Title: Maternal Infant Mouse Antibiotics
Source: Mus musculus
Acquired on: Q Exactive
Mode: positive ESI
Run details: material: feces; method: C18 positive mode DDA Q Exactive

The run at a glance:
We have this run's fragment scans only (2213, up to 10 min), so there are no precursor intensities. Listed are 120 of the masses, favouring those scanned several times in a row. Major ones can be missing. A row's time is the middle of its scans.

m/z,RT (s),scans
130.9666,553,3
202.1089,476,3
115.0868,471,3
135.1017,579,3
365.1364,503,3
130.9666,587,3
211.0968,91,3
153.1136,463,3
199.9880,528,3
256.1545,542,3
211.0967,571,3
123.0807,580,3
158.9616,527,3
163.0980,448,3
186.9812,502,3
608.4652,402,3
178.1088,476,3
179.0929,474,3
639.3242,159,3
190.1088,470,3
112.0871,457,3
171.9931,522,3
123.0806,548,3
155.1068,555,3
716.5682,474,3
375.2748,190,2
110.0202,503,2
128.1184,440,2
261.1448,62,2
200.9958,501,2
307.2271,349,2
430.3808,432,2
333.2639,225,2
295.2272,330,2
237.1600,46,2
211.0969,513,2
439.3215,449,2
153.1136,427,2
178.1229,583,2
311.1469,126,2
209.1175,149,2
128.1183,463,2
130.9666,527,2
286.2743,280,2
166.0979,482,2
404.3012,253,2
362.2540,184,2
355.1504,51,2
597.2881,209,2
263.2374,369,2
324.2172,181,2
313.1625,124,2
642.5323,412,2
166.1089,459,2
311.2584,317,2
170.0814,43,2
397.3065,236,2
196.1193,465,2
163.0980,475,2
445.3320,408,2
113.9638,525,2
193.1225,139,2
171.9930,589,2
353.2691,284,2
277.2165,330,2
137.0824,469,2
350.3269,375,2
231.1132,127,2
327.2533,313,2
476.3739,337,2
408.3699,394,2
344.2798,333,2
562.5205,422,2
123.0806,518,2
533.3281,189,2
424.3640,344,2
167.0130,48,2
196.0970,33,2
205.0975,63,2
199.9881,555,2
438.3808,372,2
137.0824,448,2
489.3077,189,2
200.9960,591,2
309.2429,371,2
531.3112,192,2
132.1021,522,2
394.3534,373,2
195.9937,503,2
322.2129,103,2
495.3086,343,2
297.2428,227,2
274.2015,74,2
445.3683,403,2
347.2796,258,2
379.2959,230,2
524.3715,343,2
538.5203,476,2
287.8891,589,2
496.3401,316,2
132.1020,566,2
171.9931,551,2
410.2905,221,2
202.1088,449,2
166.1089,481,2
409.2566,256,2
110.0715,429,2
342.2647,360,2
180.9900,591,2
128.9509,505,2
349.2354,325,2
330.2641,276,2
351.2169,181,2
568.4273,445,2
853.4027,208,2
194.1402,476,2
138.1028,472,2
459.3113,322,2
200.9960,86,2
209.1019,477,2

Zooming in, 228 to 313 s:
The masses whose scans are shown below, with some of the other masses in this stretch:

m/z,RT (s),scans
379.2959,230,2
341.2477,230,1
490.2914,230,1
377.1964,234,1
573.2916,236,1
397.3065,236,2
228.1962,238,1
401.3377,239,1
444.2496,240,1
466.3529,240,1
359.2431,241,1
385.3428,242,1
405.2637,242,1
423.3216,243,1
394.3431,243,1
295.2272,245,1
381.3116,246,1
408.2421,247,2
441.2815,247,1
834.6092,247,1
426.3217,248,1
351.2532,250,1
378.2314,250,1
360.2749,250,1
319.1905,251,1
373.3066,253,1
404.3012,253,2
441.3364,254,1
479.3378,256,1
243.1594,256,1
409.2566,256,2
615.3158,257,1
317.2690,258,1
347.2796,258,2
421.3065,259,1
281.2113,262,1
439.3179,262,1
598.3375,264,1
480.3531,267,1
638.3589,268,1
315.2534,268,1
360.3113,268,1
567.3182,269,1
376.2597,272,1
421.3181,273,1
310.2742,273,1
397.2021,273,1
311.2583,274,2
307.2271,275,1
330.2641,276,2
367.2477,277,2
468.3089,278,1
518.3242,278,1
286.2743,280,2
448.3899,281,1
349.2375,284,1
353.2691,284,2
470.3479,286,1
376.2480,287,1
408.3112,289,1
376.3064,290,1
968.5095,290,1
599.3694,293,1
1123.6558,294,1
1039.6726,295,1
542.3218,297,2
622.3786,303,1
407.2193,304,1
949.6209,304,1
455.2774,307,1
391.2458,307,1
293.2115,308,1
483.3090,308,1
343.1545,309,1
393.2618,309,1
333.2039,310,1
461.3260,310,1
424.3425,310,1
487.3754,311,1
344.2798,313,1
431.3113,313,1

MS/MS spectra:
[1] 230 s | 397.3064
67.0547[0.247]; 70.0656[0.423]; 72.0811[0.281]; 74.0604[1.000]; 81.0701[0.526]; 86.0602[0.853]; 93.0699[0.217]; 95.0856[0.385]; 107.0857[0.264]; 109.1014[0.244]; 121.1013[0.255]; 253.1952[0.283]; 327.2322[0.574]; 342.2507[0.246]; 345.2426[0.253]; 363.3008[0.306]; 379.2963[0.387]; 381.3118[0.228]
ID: C22H41N2O4+; most likely C22H40N2O4 as [M+H]+. No structure assigned.
Peaks: m/z 67.0547 C5H7+; m/z 70.0656 C4H8N+; m/z 72.0811 C4H10N+; m/z 74.0604 C3H8NO+; m/z 81.0701 C6H9+; m/z 86.0602 C4H8NO+; m/z 93.0699 C7H9+; m/z 95.0856 C7H11+; m/z 107.0857 C8H11+; m/z 109.1014 C8H13+; m/z 253.1952 C19H25+; m/z 379.2963 C22H39N2O3+

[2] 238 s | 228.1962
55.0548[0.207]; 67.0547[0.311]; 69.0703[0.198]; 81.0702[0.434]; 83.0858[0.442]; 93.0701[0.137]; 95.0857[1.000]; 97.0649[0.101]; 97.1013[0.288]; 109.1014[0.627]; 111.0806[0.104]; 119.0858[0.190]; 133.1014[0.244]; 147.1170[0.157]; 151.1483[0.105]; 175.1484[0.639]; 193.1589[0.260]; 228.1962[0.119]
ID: Composition C13H26NO2+; not identified further. Class: Fatty Acyls.
Peaks: m/z 55.0548 C4H7+; m/z 67.0547 C5H7+; m/z 69.0703 C5H9+; m/z 81.0702 C6H9+; m/z 83.0858 C6H11+; m/z 93.0701 C7H9+; m/z 95.0857 C7H11+; m/z 97.0649 C6H9O+; m/z 97.1013 C7H13+; m/z 109.1014 C8H13+; m/z 111.0806 C7H11O+; m/z 119.0858 C9H11+; m/z 133.1014 C10H13+; m/z 147.1170 C11H15+; m/z 151.1483 C11H19+; m/z 175.1484 C13H19+; m/z 193.1589 C13H21O+; m/z 228.1962 C13H26NO2+ precursor

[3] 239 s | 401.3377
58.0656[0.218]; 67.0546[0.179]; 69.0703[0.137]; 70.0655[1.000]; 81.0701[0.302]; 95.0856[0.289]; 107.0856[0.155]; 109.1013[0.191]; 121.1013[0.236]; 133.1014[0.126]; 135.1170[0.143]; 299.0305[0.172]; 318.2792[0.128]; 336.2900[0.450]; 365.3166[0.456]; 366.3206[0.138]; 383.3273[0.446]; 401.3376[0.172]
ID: C22H45N2O4+; most likely C22H44N2O4 as [M+H]+. No structure assigned.
Peaks: m/z 58.0656 C3H8N+; m/z 67.0546 C5H7+; m/z 69.0703 C5H9+; m/z 70.0655 C4H8N+; m/z 81.0701 C6H9+; m/z 95.0856 C7H11+; m/z 107.0856 C8H11+; m/z 109.1013 C8H13+; m/z 133.1014 C10H13+; m/z 135.1170 C10H15+; m/z 318.2792 C21H36NO+; m/z 336.2900 C21H38NO2+; m/z 365.3166 C22H41N2O2+; m/z 383.3273 C22H43N2O3+; m/z 401.3376 C22H45N2O4+ precursor

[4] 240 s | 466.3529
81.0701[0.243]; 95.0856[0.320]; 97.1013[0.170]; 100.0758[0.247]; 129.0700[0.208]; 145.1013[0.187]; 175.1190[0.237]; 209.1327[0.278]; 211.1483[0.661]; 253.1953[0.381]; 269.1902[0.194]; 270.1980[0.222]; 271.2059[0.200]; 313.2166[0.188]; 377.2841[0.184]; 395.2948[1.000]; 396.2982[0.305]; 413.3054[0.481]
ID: Composition C27H48NO5+; not identified further. Class: Steroids and steroid derivatives.
Peaks: m/z 81.0701 C6H9+; m/z 95.0856 C7H11+; m/z 97.1013 C7H13+; m/z 129.0700 C10H9+; m/z 145.1013 C11H13+; m/z 209.1327 C16H17+; m/z 211.1483 C16H19+; m/z 253.1953 C19H25+; m/z 377.2841 C27H37O+; m/z 395.2948 C27H39O2+; m/z 413.3054 C27H41O3+

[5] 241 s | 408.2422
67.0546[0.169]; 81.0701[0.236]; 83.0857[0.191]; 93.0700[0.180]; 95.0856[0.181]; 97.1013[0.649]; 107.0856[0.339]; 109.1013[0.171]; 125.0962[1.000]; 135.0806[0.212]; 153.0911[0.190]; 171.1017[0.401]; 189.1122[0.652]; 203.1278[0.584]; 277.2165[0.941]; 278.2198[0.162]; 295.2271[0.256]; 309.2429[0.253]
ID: Candidate ion formulas, none certain: C19H38NO6S+ 0.85. Under C19H38NO6S+: fragment formulas: 309.2429 C19H33O3+, 295.2271 C18H31O3+, 277.2165 C18H29O2+, 203.1278 C10H19O4+, 189.1122 C9H17O4+, 171.1017 C9H15O3+, 153.0911 C9H13O2+, 135.0806 C9H11O+, 125.0962 C8H13O+, 109.1013 C8H13+, 107.0856 C8H11+, 97.1013 C7H13+, 95.0856 C7H11+, 93.0700 C7H9+, 83.0857 C6H11+, 81.0701 C6H9+, 67.0546 C5H7+. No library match.

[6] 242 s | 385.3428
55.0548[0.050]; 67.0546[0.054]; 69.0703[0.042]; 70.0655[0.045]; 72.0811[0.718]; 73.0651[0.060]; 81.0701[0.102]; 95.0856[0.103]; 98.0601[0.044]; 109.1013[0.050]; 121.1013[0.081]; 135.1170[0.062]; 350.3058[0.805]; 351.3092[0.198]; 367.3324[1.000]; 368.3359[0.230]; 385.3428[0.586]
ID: C22H45N2O3+; most likely C22H44N2O3 as [M+H]+. No structure assigned.
Peaks: m/z 55.0548 C4H7+; m/z 67.0546 C5H7+; m/z 69.0703 C5H9+; m/z 70.0655 C4H8N+; m/z 72.0811 C4H10N+; m/z 73.0651 C4H9O+; m/z 81.0701 C6H9+; m/z 95.0856 C7H11+; m/z 98.0601 C5H8NO+; m/z 109.1013 C8H13+; m/z 135.1170 C10H15+; m/z 350.3058 C22H40NO2+; m/z 367.3324 C22H43N2O2+; m/z 385.3428 C22H45N2O3+ precursor

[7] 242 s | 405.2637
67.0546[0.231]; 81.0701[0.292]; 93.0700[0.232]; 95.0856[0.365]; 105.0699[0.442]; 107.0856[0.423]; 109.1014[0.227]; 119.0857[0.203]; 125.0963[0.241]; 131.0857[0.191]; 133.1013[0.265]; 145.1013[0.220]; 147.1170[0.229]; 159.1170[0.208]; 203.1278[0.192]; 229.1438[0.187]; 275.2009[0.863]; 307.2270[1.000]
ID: Composition C24H37O5+; not identified further.
Peaks: m/z 67.0546 C5H7+; m/z 81.0701 C6H9+; m/z 93.0700 C7H9+; m/z 95.0856 C7H11+; m/z 105.0699 C8H9+; m/z 107.0856 C8H11+; m/z 109.1014 C8H13+; m/z 119.0857 C9H11+; m/z 125.0963 C8H13O+; m/z 131.0857 C10H11+; m/z 133.1013 C10H13+; m/z 145.1013 C11H13+; m/z 147.1170 C11H15+; m/z 159.1170 C12H15+; m/z 203.1278 C10H19O4+; m/z 229.1438 C12H21O4+; m/z 275.2009 C18H27O2+; m/z 307.2270 C19H31O3+

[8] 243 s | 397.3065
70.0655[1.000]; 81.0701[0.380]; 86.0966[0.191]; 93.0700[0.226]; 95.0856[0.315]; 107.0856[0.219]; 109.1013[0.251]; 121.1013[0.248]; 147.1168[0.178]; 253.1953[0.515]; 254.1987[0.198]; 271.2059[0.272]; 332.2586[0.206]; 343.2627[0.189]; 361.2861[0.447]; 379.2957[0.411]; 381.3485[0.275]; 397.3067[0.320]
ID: Best ion formula, uncertain: C22H41N2O4+. A better scan would help confirm this.
Peaks: m/z 70.0655 C4H8N+; m/z 81.0701 C6H9+; m/z 86.0966 C5H12N+; m/z 93.0700 C7H9+; m/z 95.0856 C7H11+; m/z 107.0856 C8H11+; m/z 109.1013 C8H13+; m/z 147.1168 C11H15+; m/z 253.1953 C19H25+; m/z 271.2059 C19H27O+; m/z 332.2586 C21H34NO2+; m/z 361.2861 C22H37N2O2+; m/z 379.2957 C22H39N2O3+; m/z 397.3067 C22H41N2O4+ precursor

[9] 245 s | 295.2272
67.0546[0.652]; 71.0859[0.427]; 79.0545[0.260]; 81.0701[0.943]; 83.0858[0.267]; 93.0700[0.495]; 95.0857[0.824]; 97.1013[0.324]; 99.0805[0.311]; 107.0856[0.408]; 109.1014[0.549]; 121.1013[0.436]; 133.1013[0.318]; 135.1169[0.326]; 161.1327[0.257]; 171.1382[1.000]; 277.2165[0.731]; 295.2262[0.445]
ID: Composition C18H31O3+; not identified further.
Peaks: m/z 67.0546 C5H7+; m/z 71.0859 C5H11+; m/z 79.0545 C6H7+; m/z 81.0701 C6H9+; m/z 83.0858 C6H11+; m/z 93.0700 C7H9+; m/z 95.0857 C7H11+; m/z 97.1013 C7H13+; m/z 99.0805 C6H11O+; m/z 107.0856 C8H11+; m/z 109.1014 C8H13+; m/z 133.1013 C10H13+; m/z 135.1169 C10H15+; m/z 161.1327 C12H17+; m/z 171.1382 C10H19O2+; m/z 277.2165 C18H29O2+; m/z 295.2262 C18H31O3+ precursor

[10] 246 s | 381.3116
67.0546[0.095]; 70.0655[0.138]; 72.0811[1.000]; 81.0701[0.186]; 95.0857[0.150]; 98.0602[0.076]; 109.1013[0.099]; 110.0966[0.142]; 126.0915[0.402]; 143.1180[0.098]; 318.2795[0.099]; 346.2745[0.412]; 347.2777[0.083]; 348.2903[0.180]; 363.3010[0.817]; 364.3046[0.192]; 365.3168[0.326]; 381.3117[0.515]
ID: Composition C22H41N2O3+; not identified further.
Peaks: m/z 67.0546 C5H7+; m/z 70.0655 C4H8N+; m/z 72.0811 C4H10N+; m/z 81.0701 C6H9+; m/z 95.0857 C7H11+; m/z 98.0602 C5H8NO+; m/z 109.1013 C8H13+; m/z 110.0966 C7H12N+; m/z 126.0915 C7H12NO+; m/z 143.1180 C7H15N2O+; m/z 318.2795 C21H36NO+; m/z 346.2745 C22H36NO2+; m/z 363.3010 C22H39N2O2+; m/z 381.3117 C22H41N2O3+ precursor

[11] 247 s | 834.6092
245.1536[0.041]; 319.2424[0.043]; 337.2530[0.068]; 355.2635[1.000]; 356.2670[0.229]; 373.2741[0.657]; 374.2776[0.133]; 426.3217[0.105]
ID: Composition C48H84NO10+; not identified further.
Peaks: m/z 245.1536 C16H21O2+; m/z 319.2424 C24H31+; m/z 337.2530 C24H33O+; m/z 355.2635 C24H35O2+; m/z 373.2741 C24H37O3+; m/z 426.3217 C24H44NO5+

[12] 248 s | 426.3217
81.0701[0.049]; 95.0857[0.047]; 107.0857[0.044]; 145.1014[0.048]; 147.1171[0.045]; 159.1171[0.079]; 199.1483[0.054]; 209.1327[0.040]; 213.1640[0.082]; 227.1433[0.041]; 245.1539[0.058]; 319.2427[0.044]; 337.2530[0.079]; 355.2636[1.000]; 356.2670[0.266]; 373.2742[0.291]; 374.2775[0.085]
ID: [M+NH4]+, C24H40O5, CC(CCC(=O)O)C1CCC2C3C(O)CC4CC(O)CCC4(C)C3CC(O)C12C, cholic acid [level 2] A positional isomer or stereoisomer could give the same spectrum.
Peaks: m/z 81.0701 C6H9+; m/z 95.0857 C7H11+; m/z 107.0857 C8H11+; m/z 145.1014 C11H13+; m/z 147.1171 C11H15+; m/z 159.1171 C12H15+; m/z 199.1483 C15H19+; m/z 209.1327 C16H17+; m/z 213.1640 C16H21+; m/z 227.1433 C16H19O+; m/z 337.2530 C24H33O+; m/z 355.2636 C24H35O2+; m/z 373.2742 C24H37O3+

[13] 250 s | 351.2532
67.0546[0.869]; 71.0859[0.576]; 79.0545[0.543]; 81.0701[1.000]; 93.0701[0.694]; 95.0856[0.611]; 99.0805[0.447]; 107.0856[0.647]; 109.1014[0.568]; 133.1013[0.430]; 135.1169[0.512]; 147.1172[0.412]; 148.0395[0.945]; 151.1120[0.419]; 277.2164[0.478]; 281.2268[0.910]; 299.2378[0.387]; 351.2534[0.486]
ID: Composition C21H35O4+; not identified further.
Peaks: m/z 67.0546 C5H7+; m/z 71.0859 C5H11+; m/z 79.0545 C6H7+; m/z 81.0701 C6H9+; m/z 93.0701 C7H9+; m/z 95.0856 C7H11+; m/z 99.0805 C6H11O+; m/z 107.0856 C8H11+; m/z 109.1014 C8H13+; m/z 133.1013 C10H13+; m/z 135.1169 C10H15+; m/z 147.1172 C11H15+; m/z 151.1120 C10H15O+; m/z 277.2164 C18H29O2+; m/z 351.2534 C21H35O4+ precursor

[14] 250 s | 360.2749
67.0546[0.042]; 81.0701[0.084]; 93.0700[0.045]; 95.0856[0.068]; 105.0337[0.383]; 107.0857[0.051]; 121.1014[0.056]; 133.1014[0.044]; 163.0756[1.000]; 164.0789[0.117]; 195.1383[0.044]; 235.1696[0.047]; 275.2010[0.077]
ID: C19H38NO5+; most likely C19H34O5 as [M+NH4]+. No structure assigned.
Peaks: m/z 67.0546 C5H7+; m/z 81.0701 C6H9+; m/z 93.0700 C7H9+; m/z 95.0856 C7H11+; m/z 105.0337 C7H5O+; m/z 107.0857 C8H11+; m/z 133.1014 C10H13+; m/z 163.0756 C10H11O2+; m/z 195.1383 C12H19O2+; m/z 275.2010 C18H27O2+

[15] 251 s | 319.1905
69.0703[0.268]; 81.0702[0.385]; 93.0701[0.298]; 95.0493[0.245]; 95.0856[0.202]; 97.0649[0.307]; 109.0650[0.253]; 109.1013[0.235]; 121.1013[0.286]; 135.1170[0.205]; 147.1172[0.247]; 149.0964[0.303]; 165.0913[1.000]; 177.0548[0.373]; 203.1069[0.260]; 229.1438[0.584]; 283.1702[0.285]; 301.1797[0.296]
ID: Composition C19H27O4+; not identified further.
Peaks: m/z 69.0703 C5H9+; m/z 81.0702 C6H9+; m/z 93.0701 C7H9+; m/z 95.0493 C6H7O+; m/z 95.0856 C7H11+; m/z 97.0649 C6H9O+; m/z 109.0650 C7H9O+; m/z 109.1013 C8H13+; m/z 135.1170 C10H15+; m/z 147.1172 C11H15+; m/z 149.0964 C10H13O+; m/z 165.0913 C10H13O2+; m/z 177.0548 C10H9O3+; m/z 203.1069 C13H15O2+; m/z 229.1438 C12H21O4+; m/z 283.1702 C19H23O2+; m/z 301.1797 C19H25O3+

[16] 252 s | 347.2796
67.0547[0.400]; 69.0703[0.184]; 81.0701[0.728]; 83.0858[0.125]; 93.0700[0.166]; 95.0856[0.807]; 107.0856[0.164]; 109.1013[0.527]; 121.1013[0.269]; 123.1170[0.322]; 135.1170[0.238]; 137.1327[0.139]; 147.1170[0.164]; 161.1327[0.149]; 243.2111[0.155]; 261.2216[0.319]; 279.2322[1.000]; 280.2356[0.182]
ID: C19H39O5+; most likely C19H38O5 as [M+H]+. No structure assigned. Class: Fatty Acyls.
Chance of each structure for C19H38O5 [M+H]+: methyl 9,10,18-trihydroxyoctadecanoate, COC(=O)CCCCCCCC(O)C(O)CCCCCCCCO, p=0.04; 9,18-dihydroxy-10-methoxyoctadecanoic acid, COC(CCCCCCCCO)C(O)CCCCCCCC(=O)O, p=0.04; 10,18-dihydroxy-9-methoxyoctadecanoic acid, COC(CCCCCCCC(=O)O)C(O)CCCCCCCCO, p=0.04; something else, p=0.88
Peaks: m/z 67.0547 C5H7+; m/z 69.0703 C5H9+; m/z 81.0701 C6H9+; m/z 83.0858 C6H11+; m/z 93.0700 C7H9+; m/z 95.0856 C7H11+; m/z 107.0856 C8H11+; m/z 109.1013 C8H13+; m/z 123.1170 C9H15+; m/z 135.1170 C10H15+; m/z 137.1327 C10H17+; m/z 147.1170 C11H15+; m/z 161.1327 C12H17+; m/z 243.2111 C18H27+; m/z 261.2216 C18H29O+; m/z 279.2322 C18H31O2+

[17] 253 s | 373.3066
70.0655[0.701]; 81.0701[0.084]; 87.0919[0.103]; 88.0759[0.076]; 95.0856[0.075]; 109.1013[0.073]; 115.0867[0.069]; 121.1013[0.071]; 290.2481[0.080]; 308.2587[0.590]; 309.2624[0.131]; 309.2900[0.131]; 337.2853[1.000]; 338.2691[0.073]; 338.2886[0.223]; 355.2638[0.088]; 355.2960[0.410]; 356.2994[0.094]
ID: C20H41N2O4+; most likely C20H40N2O4 as [M+H]+. No structure assigned.
Peaks: m/z 70.0655 C4H8N+; m/z 81.0701 C6H9+; m/z 87.0919 C4H11N2+; m/z 88.0759 C4H10NO+; m/z 95.0856 C7H11+; m/z 109.1013 C8H13+; m/z 115.0867 C5H11N2O+; m/z 290.2481 C19H32NO+; m/z 308.2587 C19H34NO2+; m/z 309.2900 C19H37N2O+; m/z 337.2853 C20H37N2O2+; m/z 338.2691 C20H36NO3+; m/z 355.2960 C20H39N2O3+

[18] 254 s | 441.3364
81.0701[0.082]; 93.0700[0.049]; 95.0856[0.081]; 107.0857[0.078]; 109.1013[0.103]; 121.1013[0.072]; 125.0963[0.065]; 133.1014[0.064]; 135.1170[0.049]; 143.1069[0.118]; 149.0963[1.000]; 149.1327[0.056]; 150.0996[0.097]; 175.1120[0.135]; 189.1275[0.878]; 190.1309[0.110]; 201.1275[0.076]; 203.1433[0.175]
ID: Composition C29H45O3+; not identified further. Class: Prenol lipids.
Peaks: m/z 81.0701 C6H9+; m/z 93.0700 C7H9+; m/z 95.0856 C7H11+; m/z 107.0857 C8H11+; m/z 109.1013 C8H13+; m/z 125.0963 C8H13O+; m/z 133.1014 C10H13+; m/z 135.1170 C10H15+; m/z 143.1069 C8H15O2+; m/z 149.0963 C10H13O+; m/z 149.1327 C11H17+; m/z 175.1120 C12H15O+; m/z 189.1275 C13H17O+; m/z 201.1275 C14H17O+; m/z 203.1433 C14H19O+

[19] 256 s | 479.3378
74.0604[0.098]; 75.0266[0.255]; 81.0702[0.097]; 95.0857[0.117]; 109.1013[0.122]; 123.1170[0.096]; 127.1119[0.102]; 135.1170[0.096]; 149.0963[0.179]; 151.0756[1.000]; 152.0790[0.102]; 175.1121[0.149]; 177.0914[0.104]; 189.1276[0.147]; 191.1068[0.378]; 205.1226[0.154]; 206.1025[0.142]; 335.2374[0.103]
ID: C28H47O6+; most likely C28H46O6 as [M+H]+. No structure assigned. Class: Prenol lipids.
Peaks: m/z 81.0702 C6H9+; m/z 95.0857 C7H11+; m/z 109.1013 C8H13+; m/z 123.1170 C9H15+; m/z 127.1119 C8H15O+; m/z 135.1170 C10H15+; m/z 149.0963 C10H13O+; m/z 151.0756 C9H11O2+; m/z 175.1121 C12H15O+; m/z 177.0914 C11H13O2+; m/z 189.1276 C13H17O+; m/z 191.1068 C12H15O2+; m/z 205.1226 C13H17O2+

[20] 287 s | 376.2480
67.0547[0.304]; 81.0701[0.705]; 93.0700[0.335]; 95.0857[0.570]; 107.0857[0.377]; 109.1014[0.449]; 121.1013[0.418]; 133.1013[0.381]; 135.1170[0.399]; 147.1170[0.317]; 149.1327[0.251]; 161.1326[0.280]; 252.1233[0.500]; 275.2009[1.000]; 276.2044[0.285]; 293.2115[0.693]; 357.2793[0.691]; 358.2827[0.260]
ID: Fragments with one fitting formula: 161.1326 C12H17+, 149.1327 C11H17+, 147.1170 C11H15+, 135.1170 C10H15+, 133.1013 C10H13+, 109.1014 C8H13+, 107.0857 C8H11+, 95.0857 C7H11+, 93.0700 C7H9+, 81.0701 C6H9+, 67.0547 C5H7+. Candidate ion formulas, none certain: C22H34NO4+ 0.34. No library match.

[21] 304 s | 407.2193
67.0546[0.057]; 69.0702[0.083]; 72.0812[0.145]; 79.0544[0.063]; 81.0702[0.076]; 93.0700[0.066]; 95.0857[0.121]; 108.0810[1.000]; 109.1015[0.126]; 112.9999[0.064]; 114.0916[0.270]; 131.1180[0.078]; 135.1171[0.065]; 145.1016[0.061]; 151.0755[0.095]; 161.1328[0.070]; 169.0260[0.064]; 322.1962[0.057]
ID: Fragments with one fitting formula: 161.1328 C12H17+, 151.0755 C9H11O2+, 145.1016 C11H13+, 135.1171 C10H15+, 131.1180 C6H15N2O+, 114.0916 C6H12NO+, 109.1015 C8H13+, 108.0810 C7H10N+, 95.0857 C7H11+, 93.0700 C7H9+, 81.0702 C6H9+, 79.0544 C6H7+, 72.0812 C4H10N+, 69.0702 C5H9+, 67.0546 C5H7+. No formula scored well. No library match.

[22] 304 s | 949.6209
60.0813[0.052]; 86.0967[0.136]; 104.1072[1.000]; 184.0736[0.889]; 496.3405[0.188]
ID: Fragments with one fitting formula: 104.1072 C5H14NO+, 86.0967 C5H12N+, 60.0813 C3H10N+. Often a marker: 104.1072 (choline); isomers are possible. No formula scored well. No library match.

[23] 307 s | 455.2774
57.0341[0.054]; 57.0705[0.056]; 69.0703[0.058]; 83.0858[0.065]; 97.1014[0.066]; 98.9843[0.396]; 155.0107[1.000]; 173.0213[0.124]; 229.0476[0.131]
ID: A weak lead: LPG O-15:1, C21H43O8P, [M+H]+.
Peaks: m/z 57.0341 C3H5O+; m/z 57.0705 C4H9+; m/z 69.0703 C5H9+; m/z 83.0858 C6H11+; m/z 97.1014 C7H13+; m/z 98.9843 H4O4P+; m/z 155.0107 C3H8O5P+; m/z 173.0213 C3H10O6P+; m/z 229.0476 C6H14O7P+

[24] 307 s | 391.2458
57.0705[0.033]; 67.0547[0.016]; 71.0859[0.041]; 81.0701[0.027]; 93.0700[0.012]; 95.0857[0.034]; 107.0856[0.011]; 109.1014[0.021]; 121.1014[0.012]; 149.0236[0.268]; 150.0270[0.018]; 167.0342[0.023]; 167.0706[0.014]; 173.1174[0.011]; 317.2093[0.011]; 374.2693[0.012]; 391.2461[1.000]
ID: Best ion formula, uncertain: C21H36NaO5+.
Peaks: m/z 57.0705 C4H9+; m/z 67.0547 C5H7+; m/z 71.0859 C5H11+; m/z 81.0701 C6H9+; m/z 93.0700 C7H9+; m/z 95.0857 C7H11+; m/z 107.0856 C8H11+; m/z 109.1014 C8H13+; m/z 149.0236 C8H5O3+; m/z 167.0342 C8H7O4+; m/z 167.0706 C9H11O3+; m/z 173.1174 C9H17O3+; m/z 317.2093 C18H30NaO3+; m/z 391.2461 C21H36NaO5+ precursor

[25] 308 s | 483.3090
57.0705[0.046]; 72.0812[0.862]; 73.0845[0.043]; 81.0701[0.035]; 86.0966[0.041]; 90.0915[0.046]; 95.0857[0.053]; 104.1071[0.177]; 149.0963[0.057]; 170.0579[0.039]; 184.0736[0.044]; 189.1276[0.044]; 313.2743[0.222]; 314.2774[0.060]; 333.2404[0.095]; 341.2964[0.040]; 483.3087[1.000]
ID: Best ion formula, uncertain: C28H44NaO5+. A better scan would help confirm this.

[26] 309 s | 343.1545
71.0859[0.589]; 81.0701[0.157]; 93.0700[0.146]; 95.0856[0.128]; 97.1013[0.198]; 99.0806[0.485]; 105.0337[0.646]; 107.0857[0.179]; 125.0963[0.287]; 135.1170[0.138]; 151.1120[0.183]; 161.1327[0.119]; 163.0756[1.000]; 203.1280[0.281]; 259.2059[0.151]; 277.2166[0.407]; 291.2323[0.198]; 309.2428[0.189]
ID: C20H23O5+; most likely C20H22O5 as [M+H]+. No structure assigned. Class: Benzene and substituted derivatives.
Chance of each structure for C20H22O5 [M+H]+: Di(propylene glycol) dibenzoate, CC(COCC(C)OC(=O)c1ccccc1)OC(=O)c1ccccc1, p=0.25; 2-(2-benzoyloxypropoxy)propyl benzoate, CC(COC(=O)c1ccccc1)OCC(C)OC(=O)c1ccccc1, p=0.12; 1-(1-benzoyloxypropoxy)propyl benzoate, CCC(OC(=O)c1ccccc1)OC(CC)OC(=O)c1ccccc1, p=0.11; 3-(3-benzoyloxypropoxy)propyl benzoate, O=C(OCCCOCCCOC(=O)c1ccccc1)c1ccccc1, p=0.11; 2-(1-benzoyloxypropan-2-yloxy)propyl benzoate, CC(COC(=O)c1ccccc1)OC(C)COC(=O)c1ccccc1, p=0.05; something else, p=0.36
Peaks: m/z 71.0859 C5H11+; m/z 81.0701 C6H9+; m/z 93.0700 C7H9+; m/z 95.0856 C7H11+; m/z 97.1013 C7H13+; m/z 99.0806 C6H11O+; m/z 105.0337 C7H5O+; m/z 107.0857 C8H11+; m/z 125.0963 C8H13O+; m/z 135.1170 C10H15+; m/z 151.1120 C10H15O+; m/z 161.1327 C12H17+; m/z 163.0756 C10H11O2+

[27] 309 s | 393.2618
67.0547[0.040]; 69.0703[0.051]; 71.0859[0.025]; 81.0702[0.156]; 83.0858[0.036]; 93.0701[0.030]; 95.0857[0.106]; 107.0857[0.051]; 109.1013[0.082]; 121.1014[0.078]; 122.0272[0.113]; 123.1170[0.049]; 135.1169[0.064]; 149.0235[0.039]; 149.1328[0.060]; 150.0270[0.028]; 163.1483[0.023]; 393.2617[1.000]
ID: Best ion formula, uncertain: C21H38NaO5+. A better scan would help confirm this.
Peaks: m/z 67.0547 C5H7+; m/z 69.0703 C5H9+; m/z 71.0859 C5H11+; m/z 81.0702 C6H9+; m/z 83.0858 C6H11+; m/z 93.0701 C7H9+; m/z 95.0857 C7H11+; m/z 107.0857 C8H11+; m/z 109.1013 C8H13+; m/z 123.1170 C9H15+; m/z 135.1169 C10H15+; m/z 149.1328 C11H17+; m/z 163.1483 C12H19+; m/z 393.2617 C21H38NaO5+ precursor

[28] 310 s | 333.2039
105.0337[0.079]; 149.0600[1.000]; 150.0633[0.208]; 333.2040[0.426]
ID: Best ion formula, uncertain: C18H30NaO4+. This spectrum alone may not be enough to confirm it.
Peaks: m/z 105.0337 C7H5O+; m/z 149.0600 C9H9O2+; m/z 333.2040 C18H30NaO4+ precursor

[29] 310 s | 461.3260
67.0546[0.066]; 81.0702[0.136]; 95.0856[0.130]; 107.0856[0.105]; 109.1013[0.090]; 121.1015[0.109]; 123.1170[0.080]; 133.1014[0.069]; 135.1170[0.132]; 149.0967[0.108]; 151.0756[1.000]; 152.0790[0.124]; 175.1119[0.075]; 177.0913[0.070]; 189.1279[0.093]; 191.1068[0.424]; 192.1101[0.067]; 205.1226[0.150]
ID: C28H45O5+; most likely C28H44O5 as [M+H]+. No structure assigned. Class: Prenol lipids.
Peaks: m/z 67.0546 C5H7+; m/z 81.0702 C6H9+; m/z 95.0856 C7H11+; m/z 107.0856 C8H11+; m/z 109.1013 C8H13+; m/z 123.1170 C9H15+; m/z 133.1014 C10H13+; m/z 135.1170 C10H15+; m/z 149.0967 C10H13O+; m/z 151.0756 C9H11O2+; m/z 175.1119 C12H15O+; m/z 177.0913 C11H13O2+; m/z 189.1279 C13H17O+; m/z 191.1068 C12H15O2+; m/z 205.1226 C13H17O2+

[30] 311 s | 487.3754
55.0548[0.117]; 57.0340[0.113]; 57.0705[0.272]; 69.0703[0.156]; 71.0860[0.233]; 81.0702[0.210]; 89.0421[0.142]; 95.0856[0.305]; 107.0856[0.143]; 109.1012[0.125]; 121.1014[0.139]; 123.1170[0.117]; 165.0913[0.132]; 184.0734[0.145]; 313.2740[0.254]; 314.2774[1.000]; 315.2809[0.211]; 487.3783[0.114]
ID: Fragments with one fitting formula: 165.0913 C10H13O2+, 123.1170 C9H15+, 109.1012 C8H13+, 107.0856 C8H11+, 95.0856 C7H11+, 81.0702 C6H9+, 71.0860 C5H11+, 69.0703 C5H9+, 57.0705 C4H9+, 57.0340 C3H5O+, 55.0548 C4H7+. No formula scored well. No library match.

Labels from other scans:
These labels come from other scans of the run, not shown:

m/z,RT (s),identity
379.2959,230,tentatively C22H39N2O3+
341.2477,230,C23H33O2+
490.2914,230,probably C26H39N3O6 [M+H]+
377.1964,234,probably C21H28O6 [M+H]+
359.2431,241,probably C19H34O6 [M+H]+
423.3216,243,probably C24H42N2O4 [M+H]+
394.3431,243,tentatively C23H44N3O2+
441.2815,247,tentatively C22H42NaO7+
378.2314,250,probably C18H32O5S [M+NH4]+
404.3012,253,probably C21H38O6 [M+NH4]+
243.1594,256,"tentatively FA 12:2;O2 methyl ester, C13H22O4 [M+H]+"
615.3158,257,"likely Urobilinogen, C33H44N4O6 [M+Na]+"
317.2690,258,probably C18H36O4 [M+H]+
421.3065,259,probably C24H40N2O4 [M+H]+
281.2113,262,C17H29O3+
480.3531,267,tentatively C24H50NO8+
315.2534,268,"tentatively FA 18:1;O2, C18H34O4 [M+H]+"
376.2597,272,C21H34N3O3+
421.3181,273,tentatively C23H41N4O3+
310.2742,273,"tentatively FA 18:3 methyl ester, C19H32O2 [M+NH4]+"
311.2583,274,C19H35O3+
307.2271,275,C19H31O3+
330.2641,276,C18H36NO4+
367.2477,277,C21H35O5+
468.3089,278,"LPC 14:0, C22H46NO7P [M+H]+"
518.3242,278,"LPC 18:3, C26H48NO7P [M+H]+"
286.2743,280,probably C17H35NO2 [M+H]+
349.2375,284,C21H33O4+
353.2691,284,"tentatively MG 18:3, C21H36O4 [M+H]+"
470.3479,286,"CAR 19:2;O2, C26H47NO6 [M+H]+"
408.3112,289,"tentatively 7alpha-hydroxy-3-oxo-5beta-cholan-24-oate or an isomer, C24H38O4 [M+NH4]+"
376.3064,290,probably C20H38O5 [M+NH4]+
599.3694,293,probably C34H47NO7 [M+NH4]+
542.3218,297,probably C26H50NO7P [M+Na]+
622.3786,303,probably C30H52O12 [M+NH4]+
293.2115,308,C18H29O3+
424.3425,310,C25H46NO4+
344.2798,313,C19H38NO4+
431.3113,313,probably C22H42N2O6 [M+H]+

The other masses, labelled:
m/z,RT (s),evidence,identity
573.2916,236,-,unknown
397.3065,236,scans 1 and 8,probably C22H40N2O4 [M+H]+
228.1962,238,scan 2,C13H26NO2+
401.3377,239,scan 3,probably C22H44N2O4 [M+H]+
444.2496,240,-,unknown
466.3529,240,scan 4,C27H48NO5+
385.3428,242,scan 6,probably C22H44N2O3 [M+H]+
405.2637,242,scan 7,C24H37O5+
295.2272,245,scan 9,C18H31O3+
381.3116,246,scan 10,C22H41N2O3+
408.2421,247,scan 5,unknown
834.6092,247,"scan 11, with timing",probably [2M+NH4]+ of the molecule that gives 426.3217 (putatively cholic acid)
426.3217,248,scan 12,"putatively cholic acid, C24H40O5 [M+NH4]+"
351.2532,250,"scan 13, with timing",probably [M+H-2H2O]+ of the molecule that gives 404.3012 (C21H38O6)
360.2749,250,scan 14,probably C19H34O5 [M+NH4]+
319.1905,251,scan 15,C19H27O4+
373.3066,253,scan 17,probably C20H40N2O4 [M+H]+
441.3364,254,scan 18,C29H45O3+
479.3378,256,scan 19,probably C28H46O6 [M+H]+
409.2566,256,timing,probably [M+Na]+ of the molecule that gives 404.3012 (C21H38O6)
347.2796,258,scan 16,probably C19H38O5 [M+H]+
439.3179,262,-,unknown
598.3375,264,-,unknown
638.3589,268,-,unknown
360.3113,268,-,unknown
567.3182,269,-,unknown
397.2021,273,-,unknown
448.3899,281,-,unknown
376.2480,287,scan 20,unknown
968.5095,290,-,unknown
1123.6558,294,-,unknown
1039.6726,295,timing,probably [2M+H]+ of the molecule that gives 542.3218 (C26H50NO7P)
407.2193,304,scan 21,unknown
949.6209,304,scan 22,unknown
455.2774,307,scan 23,"tentatively LPG O-15:1, C21H43O8P [M+H]+"
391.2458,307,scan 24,tentatively C21H36NaO5+
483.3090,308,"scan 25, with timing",probably [M+Na]+ of the molecule that gives 461.3260 (C28H44O5)
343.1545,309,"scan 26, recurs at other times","probably C20H22O5 [M+H]+ (perhaps background, or a peak's tail)"
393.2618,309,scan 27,tentatively C21H38NaO5+
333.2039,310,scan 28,tentatively C18H30NaO4+
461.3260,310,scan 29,probably C28H44O5 [M+H]+
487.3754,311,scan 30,unknown

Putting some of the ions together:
- At 248 s, 2 masses probably come from one molecule, putatively cholic acid (C24H40O5): 426.3217 [M+NH4]+ and 834.6092 [2M+NH4]+.
- At 253 s, 3 masses probably come from one molecule, C21H38O6: 404.3012 [M+NH4]+, 409.2566 [M+Na]+ and 351.2532 [M+H-2H2O]+.
- At 297 s, 2 masses probably come from one molecule, C26H50NO7P: 542.3218 [M+Na]+ and 1039.6726 [2M+H]+.
- At 310 s, 2 masses probably come from one molecule, C28H44O5: 461.3260 [M+H]+ and 483.3090 [M+Na]+.